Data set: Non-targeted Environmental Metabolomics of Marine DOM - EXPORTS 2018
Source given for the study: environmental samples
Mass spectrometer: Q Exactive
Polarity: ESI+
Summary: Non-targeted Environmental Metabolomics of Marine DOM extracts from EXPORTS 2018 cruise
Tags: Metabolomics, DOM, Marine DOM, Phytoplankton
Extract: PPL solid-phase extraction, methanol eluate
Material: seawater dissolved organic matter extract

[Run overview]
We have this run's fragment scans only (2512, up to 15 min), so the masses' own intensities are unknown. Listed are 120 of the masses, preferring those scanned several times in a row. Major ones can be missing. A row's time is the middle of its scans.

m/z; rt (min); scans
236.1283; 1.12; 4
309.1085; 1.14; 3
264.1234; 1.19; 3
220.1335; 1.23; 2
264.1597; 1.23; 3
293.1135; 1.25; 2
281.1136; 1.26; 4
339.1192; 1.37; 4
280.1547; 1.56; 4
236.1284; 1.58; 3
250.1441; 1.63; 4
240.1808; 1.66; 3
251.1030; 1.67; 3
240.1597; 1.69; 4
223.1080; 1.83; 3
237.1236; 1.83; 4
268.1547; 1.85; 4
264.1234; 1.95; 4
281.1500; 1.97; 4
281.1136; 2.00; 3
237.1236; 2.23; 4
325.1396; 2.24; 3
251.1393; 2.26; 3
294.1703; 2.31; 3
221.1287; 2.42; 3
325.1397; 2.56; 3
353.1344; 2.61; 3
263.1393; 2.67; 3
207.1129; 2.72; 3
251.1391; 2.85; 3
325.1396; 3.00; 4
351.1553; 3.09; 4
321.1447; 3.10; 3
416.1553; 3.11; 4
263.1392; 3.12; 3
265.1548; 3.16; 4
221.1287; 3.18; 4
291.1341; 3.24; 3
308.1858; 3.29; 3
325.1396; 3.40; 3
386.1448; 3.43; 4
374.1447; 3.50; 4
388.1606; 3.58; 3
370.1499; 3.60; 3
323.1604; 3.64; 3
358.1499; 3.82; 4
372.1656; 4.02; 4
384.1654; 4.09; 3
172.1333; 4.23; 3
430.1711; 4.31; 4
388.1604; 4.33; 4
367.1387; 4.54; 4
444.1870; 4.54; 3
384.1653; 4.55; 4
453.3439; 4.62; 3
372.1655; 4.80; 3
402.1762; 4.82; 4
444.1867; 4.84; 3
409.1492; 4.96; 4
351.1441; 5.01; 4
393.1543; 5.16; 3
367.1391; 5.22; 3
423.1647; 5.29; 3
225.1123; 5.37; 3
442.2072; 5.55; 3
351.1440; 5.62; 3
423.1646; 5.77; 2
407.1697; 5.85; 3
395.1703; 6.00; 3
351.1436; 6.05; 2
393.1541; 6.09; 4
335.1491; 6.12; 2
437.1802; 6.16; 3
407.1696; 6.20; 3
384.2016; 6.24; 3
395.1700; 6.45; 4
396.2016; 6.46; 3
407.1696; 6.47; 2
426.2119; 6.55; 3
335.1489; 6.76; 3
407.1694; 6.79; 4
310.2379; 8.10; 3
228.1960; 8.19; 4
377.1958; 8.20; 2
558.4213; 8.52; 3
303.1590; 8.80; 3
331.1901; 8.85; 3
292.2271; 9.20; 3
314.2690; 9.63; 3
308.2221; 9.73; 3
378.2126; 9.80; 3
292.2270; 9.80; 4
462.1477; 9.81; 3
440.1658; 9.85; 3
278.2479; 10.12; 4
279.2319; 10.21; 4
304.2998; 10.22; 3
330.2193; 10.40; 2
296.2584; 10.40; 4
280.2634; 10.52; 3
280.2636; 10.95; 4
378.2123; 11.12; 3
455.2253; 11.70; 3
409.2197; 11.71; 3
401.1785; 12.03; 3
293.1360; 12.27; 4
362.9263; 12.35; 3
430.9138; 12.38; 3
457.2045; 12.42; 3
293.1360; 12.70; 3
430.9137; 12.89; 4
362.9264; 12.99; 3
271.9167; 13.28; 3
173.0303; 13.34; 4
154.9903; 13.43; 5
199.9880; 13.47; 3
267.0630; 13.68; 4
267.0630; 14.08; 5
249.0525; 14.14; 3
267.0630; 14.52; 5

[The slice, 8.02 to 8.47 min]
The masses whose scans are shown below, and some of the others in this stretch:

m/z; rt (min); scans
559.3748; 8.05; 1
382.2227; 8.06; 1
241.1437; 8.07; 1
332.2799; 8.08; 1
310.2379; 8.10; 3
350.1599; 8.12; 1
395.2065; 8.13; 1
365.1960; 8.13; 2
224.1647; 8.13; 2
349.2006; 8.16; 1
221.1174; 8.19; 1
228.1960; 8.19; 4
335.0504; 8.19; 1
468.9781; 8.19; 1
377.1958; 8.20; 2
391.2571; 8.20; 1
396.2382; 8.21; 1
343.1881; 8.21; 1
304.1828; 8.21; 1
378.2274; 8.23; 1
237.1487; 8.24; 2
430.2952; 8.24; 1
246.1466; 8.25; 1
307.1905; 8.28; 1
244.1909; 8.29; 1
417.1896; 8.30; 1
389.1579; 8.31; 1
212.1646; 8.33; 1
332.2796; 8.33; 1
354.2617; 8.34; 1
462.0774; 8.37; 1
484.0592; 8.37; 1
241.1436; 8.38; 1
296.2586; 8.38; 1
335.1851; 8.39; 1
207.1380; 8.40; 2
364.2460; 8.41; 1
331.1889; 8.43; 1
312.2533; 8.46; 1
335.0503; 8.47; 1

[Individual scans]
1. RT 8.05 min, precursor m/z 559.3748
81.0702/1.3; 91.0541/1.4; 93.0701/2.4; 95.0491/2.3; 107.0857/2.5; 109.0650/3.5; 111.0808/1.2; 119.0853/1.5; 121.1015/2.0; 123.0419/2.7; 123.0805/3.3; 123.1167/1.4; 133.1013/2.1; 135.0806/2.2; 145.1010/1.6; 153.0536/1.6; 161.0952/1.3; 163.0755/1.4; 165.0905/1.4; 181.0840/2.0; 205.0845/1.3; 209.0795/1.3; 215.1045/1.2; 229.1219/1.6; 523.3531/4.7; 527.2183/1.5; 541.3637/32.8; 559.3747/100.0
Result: Ion formula probably C32H51N2O6+.
Peaks: 91.0541 = C7H7+; 93.0701 = C7H9+; 95.0491 = C6H7O+; 107.0857 = C8H11+; 109.0650 = C7H9O+; 119.0853 = C9H11+; 121.1015 = C9H13+; 123.1167 = C9H15+; 133.1013 = C10H13+; 135.0806 = C9H11O+; 145.1010 = C11H13+; 163.0755 = C10H11O2+; 165.0905 = C10H13O2+; 229.1219 = C15H17O2+; 523.3531 = C32H47N2O4+ (loss of 2 H2O); 541.3637 = C32H49N2O5+ (loss of H2O); 559.3747 = precursor

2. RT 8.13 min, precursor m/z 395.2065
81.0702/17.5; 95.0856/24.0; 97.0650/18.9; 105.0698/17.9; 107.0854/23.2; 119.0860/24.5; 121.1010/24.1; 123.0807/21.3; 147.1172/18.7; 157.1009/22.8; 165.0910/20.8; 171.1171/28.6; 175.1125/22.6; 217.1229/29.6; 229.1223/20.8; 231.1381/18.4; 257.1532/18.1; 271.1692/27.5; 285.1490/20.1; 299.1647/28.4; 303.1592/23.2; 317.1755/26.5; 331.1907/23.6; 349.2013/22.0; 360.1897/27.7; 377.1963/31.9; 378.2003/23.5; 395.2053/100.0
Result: Likely formula C21H30O7 ([M+H]+, ion C21H31O7+).
Peaks: 81.0702 = C6H9+; 95.0856 = C7H11+; 97.0650 = C6H9O+; 105.0698 = C8H9+; 107.0854 = C8H11+; 119.0860 = C9H11+; 121.1010 = C9H13+; 147.1172 = C11H15+; 157.1009 = C12H13+; 165.0910 = C10H13O2+; 171.1171 = C13H15+; 175.1125 = C12H15O+; 217.1229 = C14H17O2+ (loss of C7H14O5); 229.1223 = C15H17O2+ (loss of C6H14O5); 231.1381 = C15H19O2+ (loss of C6H12O5); 257.1532 = C17H21O2+ (loss of C4H10O5); 271.1692 = C18H23O2+ (loss of C3H8O5); 285.1490 = C18H21O3+; 299.1647 = C19H23O3+; 303.1592 = C18H23O4+ (loss of C3H8O3); 317.1755 = C19H25O4+ (loss of C2H6O3); 331.1907 = C20H27O4+ (loss of CH2O2 + H2O); 349.2013 = C20H29O5+ (loss of CH2O2); 377.1963 = C21H29O6+ (loss of H2O); 395.2053 = precursor

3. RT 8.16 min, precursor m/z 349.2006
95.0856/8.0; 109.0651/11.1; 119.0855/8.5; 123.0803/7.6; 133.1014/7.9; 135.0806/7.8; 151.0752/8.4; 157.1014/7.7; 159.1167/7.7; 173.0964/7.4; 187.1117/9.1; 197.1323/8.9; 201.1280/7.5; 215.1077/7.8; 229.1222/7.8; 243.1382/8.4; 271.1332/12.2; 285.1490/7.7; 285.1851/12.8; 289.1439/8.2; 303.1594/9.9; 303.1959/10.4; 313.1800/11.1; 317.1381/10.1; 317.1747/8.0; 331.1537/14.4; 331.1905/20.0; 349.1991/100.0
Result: Likely formula C20H28O5 ([M+H]+, ion C20H29O5+).
Peaks: 95.0856 = C7H11+; 109.0651 = C7H9O+; 119.0855 = C9H11+; 133.1014 = C10H13+; 135.0806 = C9H11O+; 151.0752 = C9H11O2+ (loss of C11H18O3); 157.1014 = C12H13+ (loss of C8H16O5); 159.1167 = C12H15+ (loss of C8H14O5); 173.0964 = C12H13O+ (loss of C8H16O4); 187.1117 = C13H15O+ (loss of C7H14O4); 197.1323 = C15H17+ (loss of C5H12O5); 201.1280 = C14H17O+ (loss of C6H12O4); 215.1077 = C14H15O2+ (loss of C6H14O3); 229.1222 = C15H17O2+ (loss of C5H12O3); 243.1382 = C16H19O2+ (loss of C4H10O3); 271.1332 = C17H19O3+; 285.1490 = C18H21O3+; 285.1851 = C19H25O2+ (loss of CH2O2 + H2O); 289.1439 = C17H21O4+ (loss of C3H8O); 303.1594 = C18H23O4+ (loss of C2H6O); 303.1959 = C19H27O3+ (loss of CH2O2); 313.1800 = C20H25O3+ (loss of 2 H2O); 317.1747 = C19H25O4+ (loss of CH4O); 331.1905 = C20H27O4+ (loss of H2O); 349.1991 = precursor

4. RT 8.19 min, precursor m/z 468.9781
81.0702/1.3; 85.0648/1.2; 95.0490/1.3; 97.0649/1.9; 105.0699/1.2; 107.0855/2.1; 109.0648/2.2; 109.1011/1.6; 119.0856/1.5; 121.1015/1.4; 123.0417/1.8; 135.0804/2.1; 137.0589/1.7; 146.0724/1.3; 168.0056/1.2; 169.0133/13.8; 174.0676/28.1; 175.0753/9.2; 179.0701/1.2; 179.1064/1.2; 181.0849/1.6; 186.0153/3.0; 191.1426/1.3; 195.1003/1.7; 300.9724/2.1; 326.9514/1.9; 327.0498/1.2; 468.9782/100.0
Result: Small ions: 135.0804 C9H11O+, 119.0856 C9H11+, 109.1011 C8H13+, 109.0648 C7H9O+, 107.0855 C8H11+, 97.0649 C6H9O+. Formula: undetermined. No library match.

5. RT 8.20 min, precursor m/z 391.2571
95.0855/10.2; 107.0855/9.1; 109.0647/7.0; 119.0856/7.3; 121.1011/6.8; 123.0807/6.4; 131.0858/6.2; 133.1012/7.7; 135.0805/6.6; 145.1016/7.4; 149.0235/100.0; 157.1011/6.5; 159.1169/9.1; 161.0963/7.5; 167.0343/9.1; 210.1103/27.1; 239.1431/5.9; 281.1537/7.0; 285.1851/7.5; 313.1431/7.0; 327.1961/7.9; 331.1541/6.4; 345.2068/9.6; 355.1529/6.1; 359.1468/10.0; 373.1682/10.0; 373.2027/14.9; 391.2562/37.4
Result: Ion formula probably C20H36N2NaO4+. This scan alone may not settle the call.
Peaks: 95.0855 = C7H11+; 107.0855 = C8H11+; 109.0647 = C7H9O+; 119.0856 = C9H11+; 121.1011 = C9H13+; 131.0858 = C10H11+; 133.1012 = C10H13+; 135.0805 = C9H11O+; 145.1016 = C11H13+; 149.0235 = C8H5O3+; 157.1011 = C12H13+; 159.1169 = C12H15+; 161.0963 = C11H13O+; 167.0343 = C8H7O4+; 210.1103 = C9H17NNaO3+ (loss of C11H19NO); 239.1431 = C17H19O+; 285.1851 = C19H25O2+; 391.2562 = precursor

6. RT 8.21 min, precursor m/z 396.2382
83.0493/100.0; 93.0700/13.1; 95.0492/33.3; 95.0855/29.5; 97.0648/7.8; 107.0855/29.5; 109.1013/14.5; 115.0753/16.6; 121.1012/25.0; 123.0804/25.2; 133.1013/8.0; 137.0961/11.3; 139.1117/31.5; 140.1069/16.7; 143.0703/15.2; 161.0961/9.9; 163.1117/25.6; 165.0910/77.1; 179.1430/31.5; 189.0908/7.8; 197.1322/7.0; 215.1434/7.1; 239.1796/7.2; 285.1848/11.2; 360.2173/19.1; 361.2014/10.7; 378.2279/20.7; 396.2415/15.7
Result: Composition C21H34NO6+; not identified further.
Peaks: 83.0493 = C5H7O+; 93.0700 = C7H9+; 95.0492 = C6H7O+; 95.0855 = C7H11+; 97.0648 = C6H9O+; 107.0855 = C8H11+; 109.1013 = C8H13+; 115.0753 = C6H11O2+; 121.1012 = C9H13+; 133.1013 = C10H13+; 137.0961 = C9H13O+; 139.1117 = C9H15O+; 140.1069 = C8H14NO+; 143.0703 = C7H11O3+; 161.0961 = C11H13O+; 163.1117 = C11H15O+; 165.0910 = C10H13O2+; 179.1430 = C12H19O+; 189.0908 = C12H13O2+; 197.1322 = C15H17+; 215.1434 = C15H19O+ (loss of C6H15NO5); 239.1796 = C18H23+; 285.1848 = C19H25O2+; 360.2173 = C21H30NO4+ (loss of 2 H2O); 361.2014 = C21H29O5+ (loss of H2O + NH3); 378.2279 = C21H32NO5+ (loss of H2O); 396.2415 = precursor

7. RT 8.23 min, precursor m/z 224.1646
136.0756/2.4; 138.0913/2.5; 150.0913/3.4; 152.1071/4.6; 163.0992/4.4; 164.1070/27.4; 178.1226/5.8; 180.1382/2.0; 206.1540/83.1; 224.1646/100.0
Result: Likely formula C13H21NO2 ([M+H]+, ion C13H22NO2+).
Peaks: 150.0913 = C9H12NO+ (loss of C4H10O); 152.1071 = C9H14NO+ (loss of C4H8O); 164.1070 = C10H14NO+ (loss of C3H8O); 178.1226 = C11H16NO+ (loss of C2H6O); 206.1540 = C13H20NO+ (loss of H2O); 224.1646 = precursor

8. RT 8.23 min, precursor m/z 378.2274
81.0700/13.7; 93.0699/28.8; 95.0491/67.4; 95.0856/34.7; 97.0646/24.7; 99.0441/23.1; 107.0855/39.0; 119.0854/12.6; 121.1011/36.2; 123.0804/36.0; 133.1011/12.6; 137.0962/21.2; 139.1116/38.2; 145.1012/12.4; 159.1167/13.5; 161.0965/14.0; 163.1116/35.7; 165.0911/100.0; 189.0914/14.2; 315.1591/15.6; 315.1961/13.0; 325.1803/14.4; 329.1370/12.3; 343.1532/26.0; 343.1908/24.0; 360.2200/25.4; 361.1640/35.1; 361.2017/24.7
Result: Composition C21H32NO5+; not identified further.
Peaks: 81.0700 = C6H9+; 93.0699 = C7H9+; 95.0491 = C6H7O+; 95.0856 = C7H11+; 97.0646 = C6H9O+; 99.0441 = C5H7O2+; 107.0855 = C8H11+; 119.0854 = C9H11+; 121.1011 = C9H13+; 133.1011 = C10H13+; 137.0962 = C9H13O+; 139.1116 = C9H15O+; 145.1012 = C11H13+; 159.1167 = C12H15+; 161.0965 = C11H13O+; 163.1116 = C11H15O+; 165.0911 = C10H13O2+; 189.0914 = C12H13O2+ (loss of C9H19NO3); 315.1591 = C19H23O4+; 315.1961 = C20H27O3+ (loss of CH5NO2); 325.1803 = C21H25O3+ (loss of 2 H2O + NH3); 343.1908 = C21H27O4+ (loss of H2O + NH3); 361.2017 = C21H29O5+ (loss of NH3)

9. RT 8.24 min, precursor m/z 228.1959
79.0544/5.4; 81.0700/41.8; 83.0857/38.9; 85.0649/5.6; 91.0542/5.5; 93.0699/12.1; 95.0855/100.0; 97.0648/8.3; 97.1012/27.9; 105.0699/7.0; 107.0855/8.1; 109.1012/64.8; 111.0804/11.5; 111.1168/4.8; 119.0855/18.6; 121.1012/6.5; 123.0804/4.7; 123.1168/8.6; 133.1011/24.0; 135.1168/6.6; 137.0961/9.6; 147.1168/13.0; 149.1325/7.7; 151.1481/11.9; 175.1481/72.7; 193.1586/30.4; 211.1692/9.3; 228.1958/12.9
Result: Composition C13H26NO2+; not identified further. Class: Fatty Acyls.
Peaks: 79.0544 = C6H7+; 81.0700 = C6H9+ (loss of C7H17NO2); 83.0857 = C6H11+ (loss of C7H15NO2); 85.0649 = C5H9O+ (loss of C8H17NO); 91.0542 = C7H7+; 93.0699 = C7H9+; 95.0855 = C7H11+ (loss of C6H15NO2); 97.0648 = C6H9O+ (loss of C7H17NO); 97.1012 = C7H13+ (loss of C6H13NO2); 105.0699 = C8H9+; 107.0855 = C8H11+; 109.1012 = C8H13+ (loss of C5H13NO2); 111.0804 = C7H11O+ (loss of C6H15NO); 111.1168 = C8H15+ (loss of C5H11NO2); 119.0855 = C9H11+; 121.1012 = C9H13+; 123.1168 = C9H15+ (loss of C4H11NO2); 133.1011 = C10H13+; 135.1168 = C10H15+; 147.1168 = C11H15+; 149.1325 = C11H17+; 151.1481 = C11H19+ (loss of C2H7NO2); 175.1481 = C13H19+ (loss of 2 H2O + NH3); 193.1586 = C13H21O+ (loss of H2O + NH3); 211.1692 = C13H23O2+ (loss of NH3); 228.1958 = precursor

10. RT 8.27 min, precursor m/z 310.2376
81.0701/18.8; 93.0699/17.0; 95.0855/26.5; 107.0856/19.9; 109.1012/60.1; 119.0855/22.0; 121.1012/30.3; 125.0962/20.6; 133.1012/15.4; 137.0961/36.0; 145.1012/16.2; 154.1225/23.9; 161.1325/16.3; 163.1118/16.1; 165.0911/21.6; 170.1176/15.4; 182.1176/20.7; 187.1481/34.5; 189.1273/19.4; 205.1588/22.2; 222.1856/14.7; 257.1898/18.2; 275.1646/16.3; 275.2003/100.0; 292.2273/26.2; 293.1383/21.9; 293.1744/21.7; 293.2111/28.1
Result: Ion formula probably C18H32NO3+. This scan alone may not settle the call.
Peaks: 81.0701 = C6H9+; 93.0699 = C7H9+; 95.0855 = C7H11+; 107.0856 = C8H11+; 109.1012 = C8H13+; 119.0855 = C9H11+ (loss of C9H21NO3); 121.1012 = C9H13+ (loss of C9H19NO3); 125.0962 = C8H13O+ (loss of C10H19NO2); 133.1012 = C10H13+ (loss of C8H19NO3); 137.0961 = C9H13O+ (loss of C9H19NO2); 145.1012 = C11H13+; 154.1225 = C9H16NO+ (loss of C9H16O2); 161.1325 = C12H17+ (loss of C6H15NO3); 163.1118 = C11H15O+ (loss of C7H17NO2); 165.0911 = C10H13O2+ (loss of C8H19NO); 170.1176 = C9H16NO2+ (loss of C9H16O); 182.1176 = C10H16NO2+ (loss of C8H16O); 205.1588 = C14H21O+ (loss of C4H11NO2); 222.1856 = C14H24NO+ (loss of C4H8O2); 257.1898 = C18H25O+ (loss of 2 H2O + NH3); 275.2003 = C18H27O2+ (loss of H2O + NH3); 292.2273 = C18H30NO2+ (loss of H2O); 293.2111 = C18H29O3+ (loss of NH3)

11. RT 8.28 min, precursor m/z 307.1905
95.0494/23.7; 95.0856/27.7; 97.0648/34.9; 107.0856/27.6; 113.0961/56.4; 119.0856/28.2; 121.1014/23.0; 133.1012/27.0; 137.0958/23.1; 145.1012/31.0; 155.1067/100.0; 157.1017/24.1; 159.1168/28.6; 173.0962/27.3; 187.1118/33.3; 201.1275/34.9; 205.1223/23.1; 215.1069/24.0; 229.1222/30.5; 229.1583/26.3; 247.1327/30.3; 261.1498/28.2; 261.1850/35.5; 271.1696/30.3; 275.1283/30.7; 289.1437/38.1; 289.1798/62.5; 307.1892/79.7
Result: Composition C18H27O4+; not identified further.
Peaks: 95.0494 = C6H7O+; 95.0856 = C7H11+; 97.0648 = C6H9O+; 107.0856 = C8H11+; 113.0961 = C7H13O+ (loss of C11H14O3); 119.0856 = C9H11+ (loss of C9H16O4); 121.1014 = C9H13+ (loss of C9H14O4); 133.1012 = C10H13+ (loss of C8H14O4); 137.0958 = C9H13O+ (loss of C9H14O3); 145.1012 = C11H13+ (loss of C7H14O4); 155.1067 = C9H15O2+ (loss of C9H12O2); 157.1017 = C12H13+ (loss of C6H14O4); 159.1168 = C12H15+ (loss of C6H12O4); 173.0962 = C12H13O+ (loss of C6H14O3); 187.1118 = C13H15O+ (loss of C5H12O3); 201.1275 = C14H17O+ (loss of C4H10O3); 205.1223 = C13H17O2+ (loss of C5H10O2); 229.1222 = C15H17O2+; 229.1583 = C16H21O+ (loss of C2H6O3); 247.1327 = C15H19O3+ (loss of C3H8O); 261.1850 = C17H25O2+ (loss of CH2O2); 271.1696 = C18H23O2+ (loss of 2 H2O); 289.1798 = C18H25O3+ (loss of H2O); 307.1892 = precursor

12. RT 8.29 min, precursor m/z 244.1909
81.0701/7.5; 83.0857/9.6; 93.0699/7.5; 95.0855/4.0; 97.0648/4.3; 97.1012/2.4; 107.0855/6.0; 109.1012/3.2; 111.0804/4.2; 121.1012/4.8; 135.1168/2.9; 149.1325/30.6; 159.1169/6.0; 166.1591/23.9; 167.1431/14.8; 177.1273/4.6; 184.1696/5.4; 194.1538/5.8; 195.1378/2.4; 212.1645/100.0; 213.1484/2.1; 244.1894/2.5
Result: Likely formula C13H25NO3 ([M+H]+, ion C13H26NO3+). Class: Fatty Acyls.
Peaks: 81.0701 = C6H9+ (loss of C7H17NO3); 83.0857 = C6H11+ (loss of C7H15NO3); 93.0699 = C7H9+; 97.0648 = C6H9O+ (loss of C7H17NO2); 107.0855 = C8H11+; 111.0804 = C7H11O+ (loss of C6H15NO2); 121.1012 = C9H13+; 149.1325 = C11H17+; 159.1169 = C12H15+; 166.1591 = C11H20N+ (loss of C2H6O3); 167.1431 = C11H19O+ (loss of C2H7NO2); 177.1273 = C12H17O+; 184.1696 = C11H22NO+ (loss of C2H4O2); 194.1538 = C12H20NO+; 212.1645 = C12H22NO2+ (loss of CH4O); 244.1894 = precursor

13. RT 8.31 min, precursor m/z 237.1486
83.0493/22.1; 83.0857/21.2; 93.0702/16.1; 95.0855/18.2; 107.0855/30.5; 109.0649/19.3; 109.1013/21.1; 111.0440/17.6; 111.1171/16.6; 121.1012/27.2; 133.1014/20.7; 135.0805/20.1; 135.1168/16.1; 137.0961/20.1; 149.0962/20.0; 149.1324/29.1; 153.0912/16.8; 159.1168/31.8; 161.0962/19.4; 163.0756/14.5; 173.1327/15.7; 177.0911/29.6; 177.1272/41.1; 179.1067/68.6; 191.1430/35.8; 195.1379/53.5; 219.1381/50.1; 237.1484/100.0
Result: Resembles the [M+H-2H2O]+ spectrum of Dihydroartemisinin (CC1CCC2C(C)C(O)OC3OC4(C)CCC1C32OO4, m/z 249.1485); the precursor differs by -C. That gives C14H21O3+. The scaffold is a hypothesis.
Peaks: 83.0493 = C5H7O+ (loss of C9H14O2); 83.0857 = C6H11+ (loss of C8H10O3); 93.0702 = C7H9+ (loss of C7H12O3); 95.0855 = C7H11+ (loss of C7H10O3); 107.0855 = C8H11+ (loss of C6H10O3); 109.0649 = C7H9O+ (loss of C7H12O2); 109.1013 = C8H13+ (loss of C6H8O3); 121.1012 = C9H13+ (loss of C5H8O3); 133.1014 = C10H13+ (loss of C4H8O3); 135.0805 = C9H11O+ (loss of C5H10O2); 135.1168 = C10H15+ (loss of C4H6O3); 137.0961 = C9H13O+ (loss of C5H8O2); 149.0962 = C10H13O+ (loss of C4H8O2); 149.1324 = C11H17+ (loss of C3H4O3); 159.1168 = C12H15+ (loss of C2H6O3); 161.0962 = C11H13O+ (loss of C3H8O2); 173.1327 = C13H17+ (loss of CH2O2 + H2O); 177.1272 = C12H17O+ (loss of C2H4O2); 179.1067 = C11H15O2+ (loss of C3H6O); 191.1430 = C13H19O+ (loss of CH2O2); 219.1381 = C14H19O2+ (loss of H2O); 237.1484 = precursor

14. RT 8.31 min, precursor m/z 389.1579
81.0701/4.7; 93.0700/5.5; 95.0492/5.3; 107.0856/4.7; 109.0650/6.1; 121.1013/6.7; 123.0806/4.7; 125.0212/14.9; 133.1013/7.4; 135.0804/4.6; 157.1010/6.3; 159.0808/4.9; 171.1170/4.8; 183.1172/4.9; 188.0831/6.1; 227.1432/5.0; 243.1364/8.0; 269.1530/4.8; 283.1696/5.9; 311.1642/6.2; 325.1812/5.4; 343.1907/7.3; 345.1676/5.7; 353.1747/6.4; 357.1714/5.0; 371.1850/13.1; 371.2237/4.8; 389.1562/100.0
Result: Ion formula probably C19H26NaO7+. This ion alone may not settle the call.
Peaks: 81.0701 = C6H9+; 93.0700 = C7H9+; 95.0492 = C6H7O+; 107.0856 = C8H11+; 109.0650 = C7H9O+; 121.1013 = C9H13+; 125.0212 = C4H6NaO3+; 133.1013 = C10H13+; 135.0804 = C9H11O+; 157.1010 = C12H13+; 159.0808 = C11H11O+; 171.1170 = C13H15+; 183.1172 = C14H15+; 188.0831 = C12H12O2+•; 227.1432 = C16H19O+ (loss of C3H7NaO6); 243.1364 = C14H20NaO2+ (loss of C5H6O5); 269.1530 = C18H21O2+; 345.1676 = C18H26NaO5+ (loss of CO2); 389.1562 = precursor

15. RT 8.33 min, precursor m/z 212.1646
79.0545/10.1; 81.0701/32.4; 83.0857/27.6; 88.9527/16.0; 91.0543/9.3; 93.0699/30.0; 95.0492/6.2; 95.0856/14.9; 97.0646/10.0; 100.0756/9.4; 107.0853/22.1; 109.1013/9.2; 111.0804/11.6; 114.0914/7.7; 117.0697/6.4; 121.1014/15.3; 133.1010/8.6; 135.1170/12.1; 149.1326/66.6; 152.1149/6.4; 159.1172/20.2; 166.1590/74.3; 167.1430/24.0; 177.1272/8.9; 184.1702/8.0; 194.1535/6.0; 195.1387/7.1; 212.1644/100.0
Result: Composition C12H22NO2+; not identified further.
Peaks: 79.0545 = C6H7+ (loss of C6H15NO2); 81.0701 = C6H9+ (loss of C6H13NO2); 83.0857 = C6H11+ (loss of C6H11NO2); 91.0543 = C7H7+; 93.0699 = C7H9+ (loss of C5H13NO2); 95.0492 = C6H7O+ (loss of C6H15NO); 95.0856 = C7H11+ (loss of C5H11NO2); 97.0646 = C6H9O+ (loss of C6H13NO); 100.0756 = C5H10NO+ (loss of C7H12O); 107.0853 = C8H11+ (loss of C4H11NO2); 109.1013 = C8H13+ (loss of C4H9NO2); 111.0804 = C7H11O+ (loss of C5H11NO); 114.0914 = C6H12NO+ (loss of C6H10O); 117.0697 = C9H9+; 121.1014 = C9H13+ (loss of C3H9NO2); 133.1010 = C10H13+; 135.1170 = C10H15+ (loss of C2H7NO2); 149.1326 = C11H17+ (loss of CH5NO2); 159.1172 = C12H15+ (loss of 2 H2O + NH3); 166.1590 = C11H20N+ (loss of CH2O2); 167.1430 = C11H19O+ (loss of CH3NO); 177.1272 = C12H17O+ (loss of H2O + NH3); 184.1702 = C11H22NO+ (loss of CO); 194.1535 = C12H20NO+ (loss of H2O); 195.1387 = C12H19O2+ (loss of NH3); 212.1644 = precursor

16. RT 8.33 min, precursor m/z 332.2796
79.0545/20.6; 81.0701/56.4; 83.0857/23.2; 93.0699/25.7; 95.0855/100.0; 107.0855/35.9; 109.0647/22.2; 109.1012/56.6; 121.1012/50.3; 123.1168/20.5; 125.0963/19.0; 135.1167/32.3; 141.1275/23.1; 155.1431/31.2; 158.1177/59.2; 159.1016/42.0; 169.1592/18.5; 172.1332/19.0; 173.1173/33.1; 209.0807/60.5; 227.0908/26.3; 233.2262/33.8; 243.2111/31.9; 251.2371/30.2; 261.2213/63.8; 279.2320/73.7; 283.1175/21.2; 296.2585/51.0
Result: Composition C18H38NO4+; not identified further.
Peaks: 79.0545 = C6H7+; 81.0701 = C6H9+; 83.0857 = C6H11+; 93.0699 = C7H9+; 95.0855 = C7H11+; 107.0855 = C8H11+; 109.0647 = C7H9O+; 109.1012 = C8H13+; 121.1012 = C9H13+; 123.1168 = C9H15+; 125.0963 = C8H13O+; 135.1167 = C10H15+; 141.1275 = C9H17O+ (loss of C9H21NO3); 155.1431 = C10H19O+ (loss of C8H19NO3); 158.1177 = C8H16NO2+ (loss of C10H22O2); 159.1016 = C8H15O3+ (loss of C10H23NO); 169.1592 = C11H21O+ (loss of C7H17NO3); 172.1332 = C9H18NO2+ (loss of C9H20O2); 173.1173 = C9H17O3+ (loss of C9H21NO); 233.2262 = C17H29+; 243.2111 = C18H27+; 251.2371 = C17H31O+; 261.2213 = C18H29O+; 279.2320 = C18H31O2+ (loss of 2 H2O + NH3); 296.2585 = C18H34NO2+ (loss of 2 H2O)

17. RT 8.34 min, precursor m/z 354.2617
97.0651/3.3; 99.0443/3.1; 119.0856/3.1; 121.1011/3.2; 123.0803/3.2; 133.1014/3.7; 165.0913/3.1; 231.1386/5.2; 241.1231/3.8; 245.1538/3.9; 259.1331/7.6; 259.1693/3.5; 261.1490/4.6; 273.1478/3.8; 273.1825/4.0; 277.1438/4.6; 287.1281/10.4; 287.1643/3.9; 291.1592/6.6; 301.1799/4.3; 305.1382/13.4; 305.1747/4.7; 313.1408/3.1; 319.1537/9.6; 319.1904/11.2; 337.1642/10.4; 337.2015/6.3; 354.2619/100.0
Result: Composition C18H37NNaO4+; not identified further. This ion alone may not settle the call.

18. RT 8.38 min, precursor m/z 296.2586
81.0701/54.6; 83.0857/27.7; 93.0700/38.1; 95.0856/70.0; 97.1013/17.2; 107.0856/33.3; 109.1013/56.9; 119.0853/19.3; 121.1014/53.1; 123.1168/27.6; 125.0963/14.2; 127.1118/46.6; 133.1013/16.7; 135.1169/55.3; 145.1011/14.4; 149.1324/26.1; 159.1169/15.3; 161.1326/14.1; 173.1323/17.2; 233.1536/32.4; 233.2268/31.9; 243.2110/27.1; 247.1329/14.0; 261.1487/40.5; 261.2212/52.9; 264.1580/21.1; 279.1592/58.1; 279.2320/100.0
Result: Composition C18H34NO2+; not identified further.
Peaks: 81.0701 = C6H9+; 83.0857 = C6H11+; 93.0700 = C7H9+; 95.0856 = C7H11+; 97.1013 = C7H13+ (loss of C11H21NO2); 107.0856 = C8H11+ (loss of C10H23NO2); 109.1013 = C8H13+ (loss of C10H21NO2); 119.0853 = C9H11+; 121.1014 = C9H13+ (loss of C9H21NO2); 123.1168 = C9H15+ (loss of C9H19NO2); 125.0963 = C8H13O+ (loss of C10H21NO); 127.1118 = C8H15O+ (loss of C10H19NO); 133.1013 = C10H13+; 135.1169 = C10H15+ (loss of C8H19NO2); 145.1011 = C11H13+; 149.1324 = C11H17+ (loss of C7H17NO2); 159.1169 = C12H15+; 161.1326 = C12H17+; 233.2268 = C17H29+ (loss of CH5NO2); 243.2110 = C18H27+ (loss of 2 H2O + NH3); 261.2212 = C18H29O+ (loss of H2O + NH3); 279.2320 = C18H31O2+ (loss of NH3)

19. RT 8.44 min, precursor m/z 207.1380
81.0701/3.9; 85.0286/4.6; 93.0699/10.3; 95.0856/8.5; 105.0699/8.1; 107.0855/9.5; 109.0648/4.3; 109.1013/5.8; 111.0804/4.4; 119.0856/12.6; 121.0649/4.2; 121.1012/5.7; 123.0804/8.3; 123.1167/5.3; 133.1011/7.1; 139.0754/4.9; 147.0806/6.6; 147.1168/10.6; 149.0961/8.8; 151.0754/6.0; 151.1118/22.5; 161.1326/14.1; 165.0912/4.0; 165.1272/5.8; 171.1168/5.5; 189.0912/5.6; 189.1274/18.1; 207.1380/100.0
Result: Composition C13H19O2+; not identified further.
Peaks: 81.0701 = C6H9+ (loss of C7H10O2); 85.0286 = C4H5O2+ (loss of C9H14); 93.0699 = C7H9+ (loss of C6H10O2); 95.0856 = C7H11+ (loss of C6H8O2); 105.0699 = C8H9+ (loss of C5H10O2); 107.0855 = C8H11+ (loss of C5H8O2); 109.0648 = C7H9O+ (loss of C6H10O); 109.1013 = C8H13+ (loss of C5H6O2); 111.0804 = C7H11O+ (loss of C6H8O); 119.0856 = C9H11+ (loss of C4H8O2); 121.0649 = C8H9O+ (loss of C5H10O); 121.1012 = C9H13+ (loss of C4H6O2); 123.1167 = C9H15+ (loss of C4H4O2); 133.1011 = C10H13+ (loss of C3H6O2); 139.0754 = C8H11O2+ (loss of C5H8); 147.0806 = C10H11O+ (loss of C3H8O); 147.1168 = C11H15+ (loss of C2H4O2); 149.0961 = C10H13O+ (loss of C3H6O); 151.0754 = C9H11O2+ (loss of C4H8); 151.1118 = C10H15O+ (loss of C3H4O); 161.1326 = C12H17+ (loss of CH2O2); 165.0912 = C10H13O2+ (loss of C3H6); 165.1272 = C11H17O+ (loss of C2H2O); 171.1168 = C13H15+ (loss of 2 H2O); 189.1274 = C13H17O+ (loss of H2O); 207.1380 = precursor

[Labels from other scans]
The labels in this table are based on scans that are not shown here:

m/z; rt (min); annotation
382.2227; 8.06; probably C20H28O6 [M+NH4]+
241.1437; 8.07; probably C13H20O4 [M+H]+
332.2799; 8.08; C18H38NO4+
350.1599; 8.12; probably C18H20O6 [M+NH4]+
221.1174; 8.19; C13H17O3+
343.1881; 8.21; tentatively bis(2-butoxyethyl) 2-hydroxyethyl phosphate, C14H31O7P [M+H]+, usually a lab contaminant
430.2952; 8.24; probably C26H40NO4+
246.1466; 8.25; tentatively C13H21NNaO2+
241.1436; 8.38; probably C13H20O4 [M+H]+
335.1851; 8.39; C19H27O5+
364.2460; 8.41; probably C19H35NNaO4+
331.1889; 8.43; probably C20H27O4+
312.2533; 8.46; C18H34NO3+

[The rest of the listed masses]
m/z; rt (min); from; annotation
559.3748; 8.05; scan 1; tentatively C32H51N2O6+
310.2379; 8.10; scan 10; tentatively C18H32NO3+
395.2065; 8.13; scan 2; probably C21H30O7 [M+H]+
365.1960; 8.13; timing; probably [M+H]+ of the molecule that gives 382.2227 (C20H28O6)
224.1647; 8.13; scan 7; probably C13H21NO2 [M+H]+
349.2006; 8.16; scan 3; probably C20H28O5 [M+H]+
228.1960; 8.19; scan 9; C13H26NO2+
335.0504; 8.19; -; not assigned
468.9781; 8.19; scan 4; not assigned
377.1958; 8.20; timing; probably [M+H-H2O]+ of the molecule that gives 395.2065 (C21H30O7)
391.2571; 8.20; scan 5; tentatively C20H36N2NaO4+
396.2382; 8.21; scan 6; C21H34NO6+
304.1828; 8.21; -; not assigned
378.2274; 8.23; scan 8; C21H32NO5+
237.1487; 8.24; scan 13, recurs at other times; C14H21O3+ (perhaps background, or a peak's tail)
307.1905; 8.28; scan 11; C18H27O4+
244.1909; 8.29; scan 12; probably C13H25NO3 [M+H]+
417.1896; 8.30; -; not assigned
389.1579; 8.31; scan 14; tentatively C19H26NaO7+
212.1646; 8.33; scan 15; C12H22NO2+
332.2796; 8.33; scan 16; C18H38NO4+
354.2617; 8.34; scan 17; probably C18H37NNaO4+
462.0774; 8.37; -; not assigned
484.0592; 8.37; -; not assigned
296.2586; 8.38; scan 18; C18H34NO2+
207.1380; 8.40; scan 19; C13H19O2+
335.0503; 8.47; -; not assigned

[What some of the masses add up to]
- At 8.06 min, 2 masses probably come from one molecule, C20H28O6: 382.2227 [M+NH4]+ and 365.1960 [M+H]+.
- At 8.13 min, 2 masses probably come from one molecule, C21H30O7: 395.2065 [M+H]+ and 377.1958 [M+H-H2O]+.